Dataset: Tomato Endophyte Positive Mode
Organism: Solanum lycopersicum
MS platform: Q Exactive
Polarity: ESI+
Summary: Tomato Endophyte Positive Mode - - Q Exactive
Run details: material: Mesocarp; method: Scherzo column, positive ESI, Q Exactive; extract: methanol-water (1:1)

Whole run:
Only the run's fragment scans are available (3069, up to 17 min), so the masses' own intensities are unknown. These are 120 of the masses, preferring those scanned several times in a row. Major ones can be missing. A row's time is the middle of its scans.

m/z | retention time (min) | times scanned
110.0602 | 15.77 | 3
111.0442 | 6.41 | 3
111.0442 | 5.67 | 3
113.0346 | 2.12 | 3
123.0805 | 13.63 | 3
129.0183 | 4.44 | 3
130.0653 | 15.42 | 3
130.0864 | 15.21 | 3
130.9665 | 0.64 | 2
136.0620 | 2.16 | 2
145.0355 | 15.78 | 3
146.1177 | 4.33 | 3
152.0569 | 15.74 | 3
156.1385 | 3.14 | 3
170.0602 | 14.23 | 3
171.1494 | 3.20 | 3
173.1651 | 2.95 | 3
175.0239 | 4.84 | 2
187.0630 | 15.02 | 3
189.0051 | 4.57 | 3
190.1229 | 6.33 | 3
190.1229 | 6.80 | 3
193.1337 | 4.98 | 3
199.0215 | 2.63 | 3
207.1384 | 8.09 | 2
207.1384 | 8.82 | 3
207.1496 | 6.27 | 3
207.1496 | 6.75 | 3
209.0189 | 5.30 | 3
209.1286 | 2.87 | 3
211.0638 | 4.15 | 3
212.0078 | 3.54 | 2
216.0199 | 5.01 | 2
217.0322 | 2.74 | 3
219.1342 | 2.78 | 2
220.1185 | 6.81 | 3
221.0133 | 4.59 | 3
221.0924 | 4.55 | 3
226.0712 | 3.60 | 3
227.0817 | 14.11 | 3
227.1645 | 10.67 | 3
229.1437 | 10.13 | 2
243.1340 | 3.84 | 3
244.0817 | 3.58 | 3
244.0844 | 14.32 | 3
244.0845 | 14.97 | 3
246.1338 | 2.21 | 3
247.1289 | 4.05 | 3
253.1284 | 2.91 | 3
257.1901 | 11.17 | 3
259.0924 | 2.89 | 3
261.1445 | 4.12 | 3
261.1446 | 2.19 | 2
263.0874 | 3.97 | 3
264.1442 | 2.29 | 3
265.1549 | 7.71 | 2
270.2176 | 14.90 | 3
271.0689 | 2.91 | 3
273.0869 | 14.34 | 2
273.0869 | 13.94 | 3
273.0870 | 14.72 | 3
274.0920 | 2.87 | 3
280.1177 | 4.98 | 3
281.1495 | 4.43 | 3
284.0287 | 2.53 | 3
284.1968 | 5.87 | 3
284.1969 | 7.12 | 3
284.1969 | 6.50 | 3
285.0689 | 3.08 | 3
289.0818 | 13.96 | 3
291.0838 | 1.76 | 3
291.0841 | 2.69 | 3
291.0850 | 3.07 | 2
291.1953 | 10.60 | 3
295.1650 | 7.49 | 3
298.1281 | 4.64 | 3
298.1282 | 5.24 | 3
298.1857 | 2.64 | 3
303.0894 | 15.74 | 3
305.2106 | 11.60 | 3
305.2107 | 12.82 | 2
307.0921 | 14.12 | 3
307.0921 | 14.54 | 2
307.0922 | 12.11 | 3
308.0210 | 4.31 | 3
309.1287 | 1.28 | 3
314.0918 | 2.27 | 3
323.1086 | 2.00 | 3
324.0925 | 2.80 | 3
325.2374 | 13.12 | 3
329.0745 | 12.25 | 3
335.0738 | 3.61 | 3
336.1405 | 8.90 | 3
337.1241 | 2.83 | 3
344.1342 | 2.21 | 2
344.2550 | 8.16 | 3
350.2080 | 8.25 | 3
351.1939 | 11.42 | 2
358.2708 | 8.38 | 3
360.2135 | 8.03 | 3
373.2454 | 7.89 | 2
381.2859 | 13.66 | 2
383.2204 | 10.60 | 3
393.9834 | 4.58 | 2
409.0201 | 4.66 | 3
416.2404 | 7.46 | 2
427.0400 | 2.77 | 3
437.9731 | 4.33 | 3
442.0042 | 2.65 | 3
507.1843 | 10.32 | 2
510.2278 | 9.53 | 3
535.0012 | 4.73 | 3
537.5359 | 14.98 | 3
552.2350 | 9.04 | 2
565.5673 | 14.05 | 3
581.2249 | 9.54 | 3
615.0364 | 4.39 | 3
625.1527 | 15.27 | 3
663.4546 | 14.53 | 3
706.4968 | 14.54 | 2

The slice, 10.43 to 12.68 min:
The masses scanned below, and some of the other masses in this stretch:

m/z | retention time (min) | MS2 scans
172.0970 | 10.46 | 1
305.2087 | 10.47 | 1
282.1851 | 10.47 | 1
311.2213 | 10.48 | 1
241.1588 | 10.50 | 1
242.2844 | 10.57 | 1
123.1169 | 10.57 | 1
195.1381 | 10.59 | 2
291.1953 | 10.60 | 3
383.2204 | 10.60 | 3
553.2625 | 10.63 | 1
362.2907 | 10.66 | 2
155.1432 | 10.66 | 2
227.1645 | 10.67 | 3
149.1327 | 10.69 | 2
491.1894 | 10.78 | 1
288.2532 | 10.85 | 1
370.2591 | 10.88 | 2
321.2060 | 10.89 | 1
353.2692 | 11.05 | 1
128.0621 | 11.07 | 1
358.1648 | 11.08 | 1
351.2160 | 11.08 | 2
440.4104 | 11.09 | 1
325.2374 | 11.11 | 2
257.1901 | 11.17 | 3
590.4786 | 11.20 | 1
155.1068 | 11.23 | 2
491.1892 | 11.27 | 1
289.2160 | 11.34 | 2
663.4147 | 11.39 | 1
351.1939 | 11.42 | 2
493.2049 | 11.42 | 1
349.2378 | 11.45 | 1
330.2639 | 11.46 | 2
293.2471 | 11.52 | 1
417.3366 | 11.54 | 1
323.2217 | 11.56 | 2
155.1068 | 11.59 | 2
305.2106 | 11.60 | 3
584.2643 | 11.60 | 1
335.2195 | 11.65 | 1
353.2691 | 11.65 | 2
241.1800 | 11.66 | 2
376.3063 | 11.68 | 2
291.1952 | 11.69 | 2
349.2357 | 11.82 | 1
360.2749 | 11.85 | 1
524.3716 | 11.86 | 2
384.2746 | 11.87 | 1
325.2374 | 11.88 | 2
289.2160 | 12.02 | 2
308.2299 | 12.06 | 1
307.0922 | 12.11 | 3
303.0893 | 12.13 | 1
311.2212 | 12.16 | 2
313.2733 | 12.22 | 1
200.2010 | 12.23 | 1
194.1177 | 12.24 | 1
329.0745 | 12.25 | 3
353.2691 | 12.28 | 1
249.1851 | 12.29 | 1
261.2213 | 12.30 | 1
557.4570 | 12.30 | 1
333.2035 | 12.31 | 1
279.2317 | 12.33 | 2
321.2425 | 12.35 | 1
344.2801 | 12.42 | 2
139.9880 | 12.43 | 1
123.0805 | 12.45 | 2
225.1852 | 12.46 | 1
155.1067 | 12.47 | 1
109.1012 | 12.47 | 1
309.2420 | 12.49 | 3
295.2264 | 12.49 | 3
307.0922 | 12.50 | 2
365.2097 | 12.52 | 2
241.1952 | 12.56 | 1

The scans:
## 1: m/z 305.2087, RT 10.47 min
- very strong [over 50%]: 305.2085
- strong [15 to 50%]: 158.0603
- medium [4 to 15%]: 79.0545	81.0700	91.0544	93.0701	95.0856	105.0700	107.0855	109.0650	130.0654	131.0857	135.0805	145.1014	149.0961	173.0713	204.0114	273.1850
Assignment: By mass alone: 109.0650 C7H9O+, 107.0855 C8H11+, 105.0700 C8H9+, 95.0856 C7H11+, 93.0701 C7H9+, 91.0544 C7H7+, 81.0700 C6H9+, 79.0545 C6H7+. Commonly read as 91.0544 (benzyl or tropylium), though other structures fit.

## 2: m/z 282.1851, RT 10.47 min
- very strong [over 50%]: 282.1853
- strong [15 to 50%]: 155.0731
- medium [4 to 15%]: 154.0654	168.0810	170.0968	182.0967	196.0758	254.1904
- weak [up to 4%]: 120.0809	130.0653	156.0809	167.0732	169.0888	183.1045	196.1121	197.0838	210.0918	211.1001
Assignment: Composition C19H24NO+; not identified further.
Peak formulas, by exact mass:
  120.0809 = C8H10N+
  130.0653 = C9H8N+
  154.0654 = C11H8N+
  155.0731 = C11H9N+•
  156.0809 = C11H10N+
  168.0810 = C12H10N+
  169.0888 = C12H11N+•
  170.0968 = C12H12N+
  182.0967 = C13H12N+
  183.1045 = C13H13N+•
  196.0758 = C13H10NO+ (loss of C6H14)
  196.1121 = C14H14N+ (loss of C5H10O)
  197.0838 = C13H11NO+•
  210.0918 = C14H12NO+ (loss of C5H12)
  254.1904 = C18H24N+ (loss of CO)
  282.1853 = precursor

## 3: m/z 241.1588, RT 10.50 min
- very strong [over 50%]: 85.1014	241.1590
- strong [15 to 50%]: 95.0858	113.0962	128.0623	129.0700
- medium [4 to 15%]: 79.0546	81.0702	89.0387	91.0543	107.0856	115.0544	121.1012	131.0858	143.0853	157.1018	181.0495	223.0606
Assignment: Composition C17H21O+; not identified further.
Peak formulas, by exact mass:
  79.0546 = C6H7+
  81.0702 = C6H9+
  85.1014 = C6H13+
  89.0387 = C7H5+
  91.0543 = C7H7+
  95.0858 = C7H11+
  107.0856 = C8H11+
  113.0962 = C7H13O+
  115.0544 = C9H7+
  121.1012 = C9H13+
  128.0623 = C10H8+•
  129.0700 = C10H9+
  131.0858 = C10H11+
  143.0853 = C11H11+ (loss of C6H10O)
  157.1018 = C12H13+ (loss of C5H8O)
  241.1590 = precursor
Structure candidates for C17H22O2 [M+H-H2O]+, most likely first:
  0.35 15-hydroxyheptadeca-8,16-dien-11,13-diyn-7-one, C=CC(O)C#CC#CCC=CC(=O)CCCCCC
  0.65 other

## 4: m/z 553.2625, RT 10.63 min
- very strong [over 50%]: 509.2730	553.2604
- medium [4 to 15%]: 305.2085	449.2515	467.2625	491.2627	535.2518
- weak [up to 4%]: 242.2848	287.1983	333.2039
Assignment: Likely formula C26H42O11 ([M+Na]+, ion C26H42NaO11+).
Peak formulas, by exact mass:
  287.1983 = C17H28NaO2+
  305.2085 = C17H30NaO3+
  449.2515 = C23H38NaO7+
  467.2625 = C23H40NaO8+ (loss of C3H2O3)
  491.2627 = C25H40NaO8+ (loss of CH2O3)
  509.2730 = C25H42NaO9+ (loss of CO2)
  535.2518 = C26H40NaO10+ (loss of H2O)
  553.2604 = precursor

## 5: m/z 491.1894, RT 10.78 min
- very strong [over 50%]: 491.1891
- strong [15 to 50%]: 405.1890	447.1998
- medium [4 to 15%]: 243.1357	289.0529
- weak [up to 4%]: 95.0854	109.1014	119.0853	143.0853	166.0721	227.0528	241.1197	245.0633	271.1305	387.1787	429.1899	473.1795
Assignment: Likely formula C23H32O10 ([M+Na]+, ion C23H32NaO10+).
Peak formulas, by exact mass:
  143.0853 = C11H11+
  241.1197 = C14H18NaO2+
  243.1357 = C14H20NaO2+
  271.1305 = C15H20NaO3+
  289.0529 = C9H14NaO9+
  405.1890 = C20H30NaO7+ (loss of C3H2O3)
  447.1998 = C22H32NaO8+ (loss of CO2)
  491.1891 = precursor

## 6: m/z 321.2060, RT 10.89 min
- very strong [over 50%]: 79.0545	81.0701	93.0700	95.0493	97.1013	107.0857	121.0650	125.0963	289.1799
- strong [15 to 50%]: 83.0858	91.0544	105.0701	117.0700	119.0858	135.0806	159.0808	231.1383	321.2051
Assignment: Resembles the [M+H-H2O]+ spectrum of FA 18:3;O2 (m/z 293.2111); the precursor differs by +CO. Ion formula C19H29O4+. The formula is firmer than the structure.
Peak formulas, by exact mass:
  79.0545 = C6H7+
  81.0701 = C6H9+
  83.0858 = C6H11+
  91.0544 = C7H7+
  93.0700 = C7H9+
  95.0493 = C6H7O+
  97.1013 = C7H13+
  105.0701 = C8H9+
  107.0857 = C8H11+
  117.0700 = C9H9+
  119.0858 = C9H11+
  121.0650 = C8H9O+
  125.0963 = C8H13O+
  135.0806 = C9H11O+
  159.0808 = C11H11O+
  321.2051 = precursor

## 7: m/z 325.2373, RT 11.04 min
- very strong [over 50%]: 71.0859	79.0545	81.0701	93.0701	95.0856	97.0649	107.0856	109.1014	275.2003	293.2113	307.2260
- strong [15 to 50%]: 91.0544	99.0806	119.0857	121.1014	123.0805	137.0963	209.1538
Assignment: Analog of FA 18:3;O; mass difference +30.0106, +CH2O. Ion C19H33O4+, neutral C19H32O4. The link is tentative.
Peak formulas, by exact mass:
  71.0859 = C5H11+
  79.0545 = C6H7+
  81.0701 = C6H9+
  91.0544 = C7H7+
  93.0701 = C7H9+
  95.0856 = C7H11+
  97.0649 = C6H9O+
  99.0806 = C6H11O+
  107.0856 = C8H11+
  109.1014 = C8H13+
  119.0857 = C9H11+
  121.1014 = C9H13+
  123.0805 = C8H11O+
  137.0963 = C9H13O+
  209.1538 = C13H21O2+
  307.2260 = C19H31O3+ (loss of H2O)

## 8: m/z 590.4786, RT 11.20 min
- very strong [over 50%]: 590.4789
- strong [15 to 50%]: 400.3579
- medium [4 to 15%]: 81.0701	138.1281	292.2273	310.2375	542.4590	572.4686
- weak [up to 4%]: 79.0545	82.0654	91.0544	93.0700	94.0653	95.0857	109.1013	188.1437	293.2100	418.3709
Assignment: Composition C36H64NO5+; not identified further.
Peak formulas, by exact mass:
  79.0545 = C6H7+
  81.0701 = C6H9+
  82.0654 = C5H8N+
  91.0544 = C7H7+
  93.0700 = C7H9+
  94.0653 = C6H8N+
  95.0857 = C7H11+
  109.1013 = C8H13+
  138.1281 = C9H16N+
  188.1437 = C13H18N+
  292.2273 = C18H30NO2+
  310.2375 = C18H32NO3+
  400.3579 = C27H46NO+
  542.4590 = C35H60NO3+ (loss of CH4O2)
  572.4686 = C36H62NO4+ (loss of H2O)
  590.4789 = precursor

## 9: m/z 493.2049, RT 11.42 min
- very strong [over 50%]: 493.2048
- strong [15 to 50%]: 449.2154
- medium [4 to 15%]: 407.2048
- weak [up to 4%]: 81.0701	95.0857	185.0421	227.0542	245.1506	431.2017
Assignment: Likely formula C23H34O10 ([M+Na]+, ion C23H34NaO10+).
Peak formulas, by exact mass:
  81.0701 = C6H9+
  227.0542 = C10H11O6+
  407.2048 = C20H32NaO7+ (loss of C3H2O3)
  449.2154 = C22H34NaO8+ (loss of CO2)
  493.2048 = precursor

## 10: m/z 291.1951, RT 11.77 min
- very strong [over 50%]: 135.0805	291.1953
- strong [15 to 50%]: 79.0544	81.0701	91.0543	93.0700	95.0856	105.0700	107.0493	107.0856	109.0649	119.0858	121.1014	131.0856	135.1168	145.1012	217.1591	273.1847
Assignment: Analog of Normethandrone (CC1(O)CCC2C3CCC4=CC(=O)CCC4C3CCC21C); mass difference +1.9793, +O -CH2. Formula C18H26O3, [M+H]+. The formula is firmer than the structure.
Peak formulas, by exact mass:
  79.0544 = C6H7+
  81.0701 = C6H9+
  91.0543 = C7H7+
  93.0700 = C7H9+
  95.0856 = C7H11+
  105.0700 = C8H9+
  107.0493 = C7H7O+
  107.0856 = C8H11+
  109.0649 = C7H9O+
  119.0858 = C9H11+
  121.1014 = C9H13+
  131.0856 = C10H11+
  135.0805 = C9H11O+
  135.1168 = C10H15+
  145.1012 = C11H13+
  273.1847 = C18H25O2+ (loss of H2O)
  291.1953 = precursor

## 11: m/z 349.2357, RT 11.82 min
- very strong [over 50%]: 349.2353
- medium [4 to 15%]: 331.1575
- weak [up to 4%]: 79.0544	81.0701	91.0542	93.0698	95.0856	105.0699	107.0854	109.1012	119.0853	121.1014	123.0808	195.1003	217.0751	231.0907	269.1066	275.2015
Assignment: By mass alone: 123.0808 C8H11O+, 121.1014 C9H13+, 119.0853 C9H11+, 109.1012 C8H13+, 107.0854 C8H11+, 105.0699 C8H9+, 95.0856 C7H11+, 93.0698 C7H9+, 91.0542 C7H7+, 81.0701 C6H9+, 79.0544 C6H7+. Commonly read as 91.0542 (benzyl or tropylium), though other structures fit.

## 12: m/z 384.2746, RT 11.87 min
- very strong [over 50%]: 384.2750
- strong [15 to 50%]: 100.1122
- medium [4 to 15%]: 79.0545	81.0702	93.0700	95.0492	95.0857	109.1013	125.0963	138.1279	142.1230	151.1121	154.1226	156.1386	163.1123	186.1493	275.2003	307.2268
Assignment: Best ion formula, uncertain: C21H38NO5+.
Peak formulas, by exact mass:
  79.0545 = C6H7+
  81.0702 = C6H9+
  93.0700 = C7H9+
  95.0492 = C6H7O+
  95.0857 = C7H11+
  100.1122 = C6H14N+
  109.1013 = C8H13+
  125.0963 = C8H13O+
  138.1279 = C9H16N+
  142.1230 = C8H16NO+
  151.1121 = C10H15O+
  154.1226 = C9H16NO+
  156.1386 = C9H18NO+
  163.1123 = C11H15O+
  186.1493 = C10H20NO2+
  275.2003 = C18H27O2+
  307.2268 = C19H31O3+ (loss of C2H7NO2)
  384.2750 = precursor

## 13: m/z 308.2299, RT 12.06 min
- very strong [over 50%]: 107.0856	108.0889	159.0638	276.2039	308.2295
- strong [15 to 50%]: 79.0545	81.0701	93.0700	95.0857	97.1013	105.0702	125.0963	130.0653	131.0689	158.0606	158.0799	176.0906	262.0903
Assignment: Composition C19H31O3+; not identified further. What was isolated is the M+1 isotope of that ion.

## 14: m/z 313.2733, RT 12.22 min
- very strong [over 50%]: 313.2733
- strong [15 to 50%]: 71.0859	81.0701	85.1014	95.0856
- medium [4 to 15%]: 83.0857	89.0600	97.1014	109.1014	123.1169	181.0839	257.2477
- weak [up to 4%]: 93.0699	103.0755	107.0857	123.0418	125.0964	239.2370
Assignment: Likely the lipid MG 16:0 (C19H38O4, [M+H-H2O]+).
Peak formulas, by exact mass:
  71.0859 = C5H11+
  81.0701 = C6H9+
  83.0857 = C6H11+
  85.1014 = C6H13+
  93.0699 = C7H9+
  95.0856 = C7H11+
  97.1014 = C7H13+
  103.0755 = C5H11O2+
  107.0857 = C8H11+
  109.1014 = C8H13+
  123.1169 = C9H15+
  125.0964 = C8H13O+
  239.2370 = C16H31O+ (loss of C3H6O2)
  257.2477 = C16H33O2+ (loss of C3H4O)
  313.2733 = precursor

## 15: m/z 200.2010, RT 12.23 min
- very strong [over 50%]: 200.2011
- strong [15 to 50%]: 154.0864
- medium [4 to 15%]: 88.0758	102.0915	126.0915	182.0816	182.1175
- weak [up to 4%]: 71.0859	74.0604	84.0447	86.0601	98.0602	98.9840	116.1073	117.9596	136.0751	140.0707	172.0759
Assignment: Likely formula C12H25NO ([M+H]+, ion C12H26NO+).

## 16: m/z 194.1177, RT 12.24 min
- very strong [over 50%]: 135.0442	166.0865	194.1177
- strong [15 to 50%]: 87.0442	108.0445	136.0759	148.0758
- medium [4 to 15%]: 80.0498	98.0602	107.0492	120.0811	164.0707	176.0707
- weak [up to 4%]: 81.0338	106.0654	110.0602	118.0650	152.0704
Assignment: Likely formula C11H15NO2 ([M+H]+, ion C11H16NO2+).
Peak formulas, by exact mass:
  80.0498 = C5H6N+
  87.0442 = C4H7O2+
  98.0602 = C5H8NO+ (loss of C6H8O)
  107.0492 = C7H7O+ (loss of C4H9NO)
  108.0445 = C6H6NO+ (loss of C5H10O)
  120.0811 = C8H10N+ (loss of C3H6O2)
  135.0442 = C8H7O2+ (loss of C3H9N)
  136.0759 = C8H10NO+ (loss of C3H6O)
  148.0758 = C9H10NO+ (loss of C2H6O)
  164.0707 = C9H10NO2+ (loss of C2H6)
  166.0865 = C9H12NO2+ (loss of C2H4)
  194.1177 = precursor
Structure candidates, most likely first:
  0.05 isoproterenol, CC(C)NCC(O)c1ccc(O)c(O)c1 as [M+H-H2O]+
  0.05 2-phenyl-2-(propylamino)acetic acid, CCCNC(C(=O)O)c1ccccc1 as [M+H]+
  0.03 2-phenyl-2-(propan-2-ylamino)acetic acid, CC(C)NC(C(=O)O)c1ccccc1 as [M+H]+
  0.87 other

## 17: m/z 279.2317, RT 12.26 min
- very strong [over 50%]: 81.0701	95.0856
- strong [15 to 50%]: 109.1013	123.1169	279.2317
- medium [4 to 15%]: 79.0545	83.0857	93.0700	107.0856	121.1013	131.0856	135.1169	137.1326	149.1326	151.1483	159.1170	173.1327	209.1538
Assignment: FA 18:3, C18H30O2, [M+H]+ (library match). The chain is known only by its carbons and double bonds.
Peak formulas, by exact mass:
  79.0545 = C6H7+
  81.0701 = C6H9+
  83.0857 = C6H11+
  93.0700 = C7H9+
  95.0856 = C7H11+
  107.0856 = C8H11+
  109.1013 = C8H13+
  121.1013 = C9H13+
  123.1169 = C9H15+
  131.0856 = C10H11+
  135.1169 = C10H15+
  137.1326 = C10H17+
  149.1326 = C11H17+
  151.1483 = C11H19+
  209.1538 = C13H21O2+ (loss of C5H10)
  279.2317 = precursor

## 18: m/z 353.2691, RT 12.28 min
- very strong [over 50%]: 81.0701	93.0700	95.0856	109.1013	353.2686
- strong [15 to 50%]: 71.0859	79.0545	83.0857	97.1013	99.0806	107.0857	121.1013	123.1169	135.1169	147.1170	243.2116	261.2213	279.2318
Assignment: Tentatively the lipid MG 18:2;O (C21H38O5, [M+H-H2O]+).
Peak formulas, by exact mass:
  71.0859 = C5H11+
  79.0545 = C6H7+
  81.0701 = C6H9+
  83.0857 = C6H11+
  93.0700 = C7H9+
  95.0856 = C7H11+
  97.1013 = C7H13+
  99.0806 = C6H11O+
  107.0857 = C8H11+
  109.1013 = C8H13+
  121.1013 = C9H13+
  123.1169 = C9H15+
  135.1169 = C10H15+
  147.1170 = C11H15+
  243.2116 = C18H27+
  261.2213 = C18H29O+ (loss of C3H8O3)
  279.2318 = C18H31O2+ (loss of C3H6O2)
  353.2686 = precursor

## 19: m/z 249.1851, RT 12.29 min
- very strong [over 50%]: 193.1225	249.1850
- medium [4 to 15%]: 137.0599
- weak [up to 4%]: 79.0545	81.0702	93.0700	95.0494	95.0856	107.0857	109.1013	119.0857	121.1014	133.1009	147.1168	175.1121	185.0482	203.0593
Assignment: [M+H]+ of C16H24O2, probably 3',5'-Bis(tert-butyl)-4'-hydroxyacetophenone, CC(=O)c1cc(C(C)(C)C)c(O)c(C(C)(C)C)c1.
Peak formulas, by exact mass:
  107.0857 = C8H11+
  137.0599 = C8H9O2+
  193.1225 = C12H17O2+ from *c1cc(C(C)=O)cc(C(C)(C)C)c1O
  249.1850 = precursor
Structure candidates for C16H24O2 [M+H]+, most likely first:
  0.82 3',5'-Bis(tert-butyl)-4'-hydroxyacetophenone, CC(=O)c1cc(C(C)(C)C)c(O)c(C(C)(C)C)c1
  0.04 1-(3,5-dibutyl-4-hydroxyphenyl)ethanone, CCCCc1cc(C(C)=O)cc(CCCC)c1O
  0.14 other

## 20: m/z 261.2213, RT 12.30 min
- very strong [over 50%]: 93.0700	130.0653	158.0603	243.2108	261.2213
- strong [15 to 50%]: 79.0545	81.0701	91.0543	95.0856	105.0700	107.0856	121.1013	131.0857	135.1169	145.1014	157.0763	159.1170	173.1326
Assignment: Elutes with scan 17, and together they fit one molecule, C18H30O2, as [M+H]+ there and [M+H-H2O]+ here. That would make the ion C18H29O+.
Peak formulas, by exact mass:
  79.0545 = C6H7+
  81.0701 = C6H9+
  91.0543 = C7H7+
  93.0700 = C7H9+
  95.0856 = C7H11+
  105.0700 = C8H9+
  107.0856 = C8H11+
  121.1013 = C9H13+
  131.0857 = C10H11+
  135.1169 = C10H15+
  145.1014 = C11H13+
  159.1170 = C12H15+
  173.1326 = C13H17+ (loss of C5H12O)
  243.2108 = C18H27+ (loss of H2O)
  261.2213 = precursor

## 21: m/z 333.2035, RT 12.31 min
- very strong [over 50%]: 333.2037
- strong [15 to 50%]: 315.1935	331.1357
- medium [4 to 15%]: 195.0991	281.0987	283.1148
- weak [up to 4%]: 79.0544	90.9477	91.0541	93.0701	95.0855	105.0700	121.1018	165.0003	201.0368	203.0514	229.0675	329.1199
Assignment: Composition C18H30NaO4+; not identified further. This scan alone may not settle the call.
Peak formulas, by exact mass:
  79.0544 = C6H7+
  91.0541 = C7H7+
  93.0701 = C7H9+
  95.0855 = C7H11+
  105.0700 = C8H9+
  121.1018 = C9H13+
  195.0991 = C9H16NaO3+
  315.1935 = C18H28NaO3+ (loss of H2O)
  333.2037 = precursor

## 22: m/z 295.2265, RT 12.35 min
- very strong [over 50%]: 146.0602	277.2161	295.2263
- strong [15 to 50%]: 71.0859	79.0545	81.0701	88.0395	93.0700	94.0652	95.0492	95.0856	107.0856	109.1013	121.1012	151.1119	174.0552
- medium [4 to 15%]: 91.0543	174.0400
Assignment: Likely formula C18H30O3 ([M+H]+, ion C18H31O3+).
Peak formulas, by exact mass:
  71.0859 = C5H11+
  79.0545 = C6H7+
  81.0701 = C6H9+
  91.0543 = C7H7+
  93.0700 = C7H9+
  95.0492 = C6H7O+
  95.0856 = C7H11+
  107.0856 = C8H11+
  109.1013 = C8H13+
  121.1012 = C9H13+
  151.1119 = C10H15O+
  277.2161 = C18H29O2+ (loss of H2O)
  295.2263 = precursor

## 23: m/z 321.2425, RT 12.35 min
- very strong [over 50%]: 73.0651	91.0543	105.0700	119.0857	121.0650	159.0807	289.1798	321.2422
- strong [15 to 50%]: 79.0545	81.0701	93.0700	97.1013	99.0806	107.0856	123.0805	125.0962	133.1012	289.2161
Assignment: Likely formula C20H32O3 ([M+H]+, ion C20H33O3+).
Peak formulas, by exact mass:
  73.0651 = C4H9O+
  79.0545 = C6H7+
  81.0701 = C6H9+
  91.0543 = C7H7+
  93.0700 = C7H9+
  97.1013 = C7H13+
  99.0806 = C6H11O+
  105.0700 = C8H9+
  107.0856 = C8H11+
  119.0857 = C9H11+
  121.0650 = C8H9O+
  123.0805 = C8H11O+
  125.0962 = C8H13O+
  133.1012 = C10H13+
  159.0807 = C11H11O+
  289.2161 = C19H29O2+ (loss of CH4O)
  321.2422 = precursor

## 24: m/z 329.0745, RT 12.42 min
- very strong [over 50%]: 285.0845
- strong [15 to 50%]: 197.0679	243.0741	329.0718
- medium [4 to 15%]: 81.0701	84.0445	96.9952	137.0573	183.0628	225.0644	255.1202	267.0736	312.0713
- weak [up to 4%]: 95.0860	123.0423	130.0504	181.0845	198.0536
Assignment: Likely formula C14H14N2O6 ([M+Na]+, ion C14H14N2NaO6+).
Peak formulas, by exact mass:
  81.0701 = C6H9+
  84.0445 = C4H6NO+
  137.0573 = C6H10NaO2+
  197.0679 = C10H10N2NaO+
  225.0644 = C11H10N2NaO2+
  243.0741 = C11H12N2NaO3+ (loss of C3H2O3)
  267.0736 = C13H12N2NaO3+ (loss of CH2O3)
  285.0845 = C13H14N2NaO4+ (loss of CO2)
  329.0718 = precursor

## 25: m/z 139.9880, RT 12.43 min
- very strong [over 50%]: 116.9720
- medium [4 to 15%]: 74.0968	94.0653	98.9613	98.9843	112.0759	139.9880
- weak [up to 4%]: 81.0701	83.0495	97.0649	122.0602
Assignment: Reads as inorganic or metal-containing ion.

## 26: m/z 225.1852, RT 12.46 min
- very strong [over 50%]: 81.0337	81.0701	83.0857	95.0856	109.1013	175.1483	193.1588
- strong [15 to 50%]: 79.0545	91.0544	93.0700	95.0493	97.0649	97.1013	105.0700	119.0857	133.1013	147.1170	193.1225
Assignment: Composition C14H25O2+; not identified further. Likely class: Fatty Acyls.
Peak formulas, by exact mass:
  79.0545 = C6H7+
  81.0337 = C5H5O+
  81.0701 = C6H9+
  83.0857 = C6H11+
  91.0544 = C7H7+
  93.0700 = C7H9+
  95.0493 = C6H7O+
  95.0856 = C7H11+
  97.0649 = C6H9O+
  97.1013 = C7H13+
  105.0700 = C8H9+
  109.1013 = C8H13+
  119.0857 = C9H11+
  147.1170 = C11H15+
  175.1483 = C13H19+
  193.1588 = C13H21O+ (loss of CH4O)

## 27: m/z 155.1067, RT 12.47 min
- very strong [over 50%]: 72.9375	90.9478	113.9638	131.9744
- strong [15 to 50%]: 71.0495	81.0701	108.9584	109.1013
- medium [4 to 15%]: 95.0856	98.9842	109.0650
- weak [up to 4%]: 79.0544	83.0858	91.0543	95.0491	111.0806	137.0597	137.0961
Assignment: Likely formula C9H14O2 ([M+H]+, ion C9H15O2+). Some main peaks are unassigned, so the spectrum may be mixed.

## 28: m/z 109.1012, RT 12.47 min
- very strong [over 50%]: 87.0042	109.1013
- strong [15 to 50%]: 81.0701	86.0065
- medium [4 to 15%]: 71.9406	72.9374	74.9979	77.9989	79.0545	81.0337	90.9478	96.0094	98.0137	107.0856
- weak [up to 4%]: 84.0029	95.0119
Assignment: Composition C8H13+; not identified further.

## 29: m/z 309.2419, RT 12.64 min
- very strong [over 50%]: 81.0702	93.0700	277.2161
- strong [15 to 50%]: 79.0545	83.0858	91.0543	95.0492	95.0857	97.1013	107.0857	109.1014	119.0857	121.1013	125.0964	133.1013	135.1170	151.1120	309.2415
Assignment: Likely the lipid FA 18:3;O methyl ester (C19H32O3, [M+H]+).
Peak formulas, by exact mass:
  79.0545 = C6H7+
  81.0702 = C6H9+
  83.0858 = C6H11+
  91.0543 = C7H7+
  93.0700 = C7H9+
  95.0492 = C6H7O+
  95.0857 = C7H11+
  97.1013 = C7H13+
  107.0857 = C8H11+
  109.1014 = C8H13+
  119.0857 = C9H11+
  121.1013 = C9H13+
  125.0964 = C8H13O+
  133.1013 = C10H13+
  135.1170 = C10H15+
  151.1120 = C10H15O+
  277.2161 = C18H29O2+ (loss of CH4O)
  309.2415 = precursor

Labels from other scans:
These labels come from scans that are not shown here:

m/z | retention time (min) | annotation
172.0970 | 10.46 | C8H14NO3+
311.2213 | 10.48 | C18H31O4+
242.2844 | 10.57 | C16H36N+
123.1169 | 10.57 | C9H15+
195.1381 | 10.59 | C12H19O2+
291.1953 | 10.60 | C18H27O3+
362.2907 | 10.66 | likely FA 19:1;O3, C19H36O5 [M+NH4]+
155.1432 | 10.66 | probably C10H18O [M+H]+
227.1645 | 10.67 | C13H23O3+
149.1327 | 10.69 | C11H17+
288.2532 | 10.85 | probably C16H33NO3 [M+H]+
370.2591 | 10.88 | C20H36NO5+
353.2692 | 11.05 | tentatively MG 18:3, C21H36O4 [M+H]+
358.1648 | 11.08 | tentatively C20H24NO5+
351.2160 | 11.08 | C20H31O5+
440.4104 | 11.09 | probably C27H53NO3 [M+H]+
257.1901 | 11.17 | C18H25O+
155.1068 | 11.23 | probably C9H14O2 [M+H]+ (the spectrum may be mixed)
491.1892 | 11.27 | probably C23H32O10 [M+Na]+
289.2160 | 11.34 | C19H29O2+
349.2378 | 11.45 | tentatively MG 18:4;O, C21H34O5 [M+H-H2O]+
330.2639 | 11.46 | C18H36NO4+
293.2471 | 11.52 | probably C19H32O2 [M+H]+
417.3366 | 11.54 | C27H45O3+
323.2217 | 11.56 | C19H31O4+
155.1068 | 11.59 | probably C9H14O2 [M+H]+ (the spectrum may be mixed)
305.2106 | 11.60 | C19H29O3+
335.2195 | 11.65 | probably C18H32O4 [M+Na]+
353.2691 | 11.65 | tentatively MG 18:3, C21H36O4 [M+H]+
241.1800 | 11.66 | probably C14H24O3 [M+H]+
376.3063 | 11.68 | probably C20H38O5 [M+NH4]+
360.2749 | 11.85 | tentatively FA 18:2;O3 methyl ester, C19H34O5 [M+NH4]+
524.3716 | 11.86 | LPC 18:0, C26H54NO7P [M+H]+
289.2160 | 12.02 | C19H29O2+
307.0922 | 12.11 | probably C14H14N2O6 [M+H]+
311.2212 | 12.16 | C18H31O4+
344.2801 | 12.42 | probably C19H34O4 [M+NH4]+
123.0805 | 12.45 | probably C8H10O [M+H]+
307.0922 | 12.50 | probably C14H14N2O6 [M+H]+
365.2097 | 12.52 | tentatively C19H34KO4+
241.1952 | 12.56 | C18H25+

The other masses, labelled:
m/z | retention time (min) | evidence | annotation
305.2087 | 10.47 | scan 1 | unknown
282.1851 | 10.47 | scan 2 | C19H24NO+
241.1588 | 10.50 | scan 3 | C17H21O+
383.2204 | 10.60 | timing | probably [M+K]+ of the molecule that gives 362.2907 (likely FA 19:1;O3)
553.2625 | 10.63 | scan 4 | probably C26H42O11 [M+Na]+
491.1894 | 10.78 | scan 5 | probably C23H32O10 [M+Na]+
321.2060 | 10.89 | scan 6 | C19H29O4+
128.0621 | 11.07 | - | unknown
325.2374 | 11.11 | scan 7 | C19H33O4+
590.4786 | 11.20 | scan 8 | C36H64NO5+
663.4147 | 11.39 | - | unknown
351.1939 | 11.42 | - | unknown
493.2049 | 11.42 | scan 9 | probably C23H34O10 [M+Na]+
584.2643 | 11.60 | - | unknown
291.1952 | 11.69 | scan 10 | probably C18H26O3 [M+H]+
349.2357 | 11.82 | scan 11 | unknown
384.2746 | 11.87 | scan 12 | tentatively C21H38NO5+
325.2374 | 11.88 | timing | probably [M+H-H2O]+ of the molecule that gives 360.2749 (tentatively FA 18:2;O3 methyl ester)
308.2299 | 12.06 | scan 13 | perhaps an isotope peak of C19H31O3+
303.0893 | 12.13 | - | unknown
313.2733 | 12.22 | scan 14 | likely MG 16:0, C19H38O4 [M+H-H2O]+
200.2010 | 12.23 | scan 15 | probably C12H25NO [M+H]+
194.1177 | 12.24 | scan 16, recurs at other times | probably C11H15NO2 [M+H]+ (perhaps background, or a peak's tail)
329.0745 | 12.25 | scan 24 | probably C14H14N2O6 [M+Na]+
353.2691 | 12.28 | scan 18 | tentatively MG 18:2;O, C21H38O5 [M+H-H2O]+
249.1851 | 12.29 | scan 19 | likely 3',5'-Bis(tert-butyl)-4'-hydroxyacetophenone, C16H24O2 [M+H]+, usually a lab contaminant
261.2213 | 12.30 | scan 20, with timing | probably [M+H-H2O]+ of the molecule that gives 279.2317 (putatively FA 18:3)
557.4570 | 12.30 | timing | probably [2M+H]+ of the molecule that gives 279.2317 (putatively FA 18:3)
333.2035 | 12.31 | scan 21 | probably C18H30NaO4+
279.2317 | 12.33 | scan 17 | putatively FA 18:3, C18H30O2 [M+H]+
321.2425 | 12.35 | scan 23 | probably C20H32O3 [M+H]+
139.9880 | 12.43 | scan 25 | probably an inorganic or metal-containing ion
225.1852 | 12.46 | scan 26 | C14H25O2+
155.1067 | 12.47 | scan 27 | probably C9H14O2 [M+H]+ (the spectrum may be mixed)
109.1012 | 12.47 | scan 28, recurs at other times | probably C8H13+ (perhaps background, or a peak's tail)
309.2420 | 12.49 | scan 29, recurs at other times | likely FA 18:3;O methyl ester, C19H32O3 [M+H]+ (perhaps background, or a peak's tail)
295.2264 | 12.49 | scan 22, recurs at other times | probably C18H30O3 [M+H]+ (perhaps background, or a peak's tail)

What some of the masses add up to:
- At 10.66 min, 2 masses probably come from one molecule, likely FA 19:1;O3 (C19H36O5): 362.2907 [M+NH4]+ and 383.2204 [M+K]+.
- At 11.85 min, 2 masses probably come from one molecule, tentatively FA 18:2;O3 methyl ester (C19H34O5): 360.2749 [M+NH4]+ and 325.2374 [M+H-H2O]+.
- At 12.33 min, 3 masses probably come from one molecule, putatively FA 18:3 (C18H30O2): 279.2317 [M+H]+, 261.2213 [M+H-H2O]+ and 557.4570 [2M+H]+.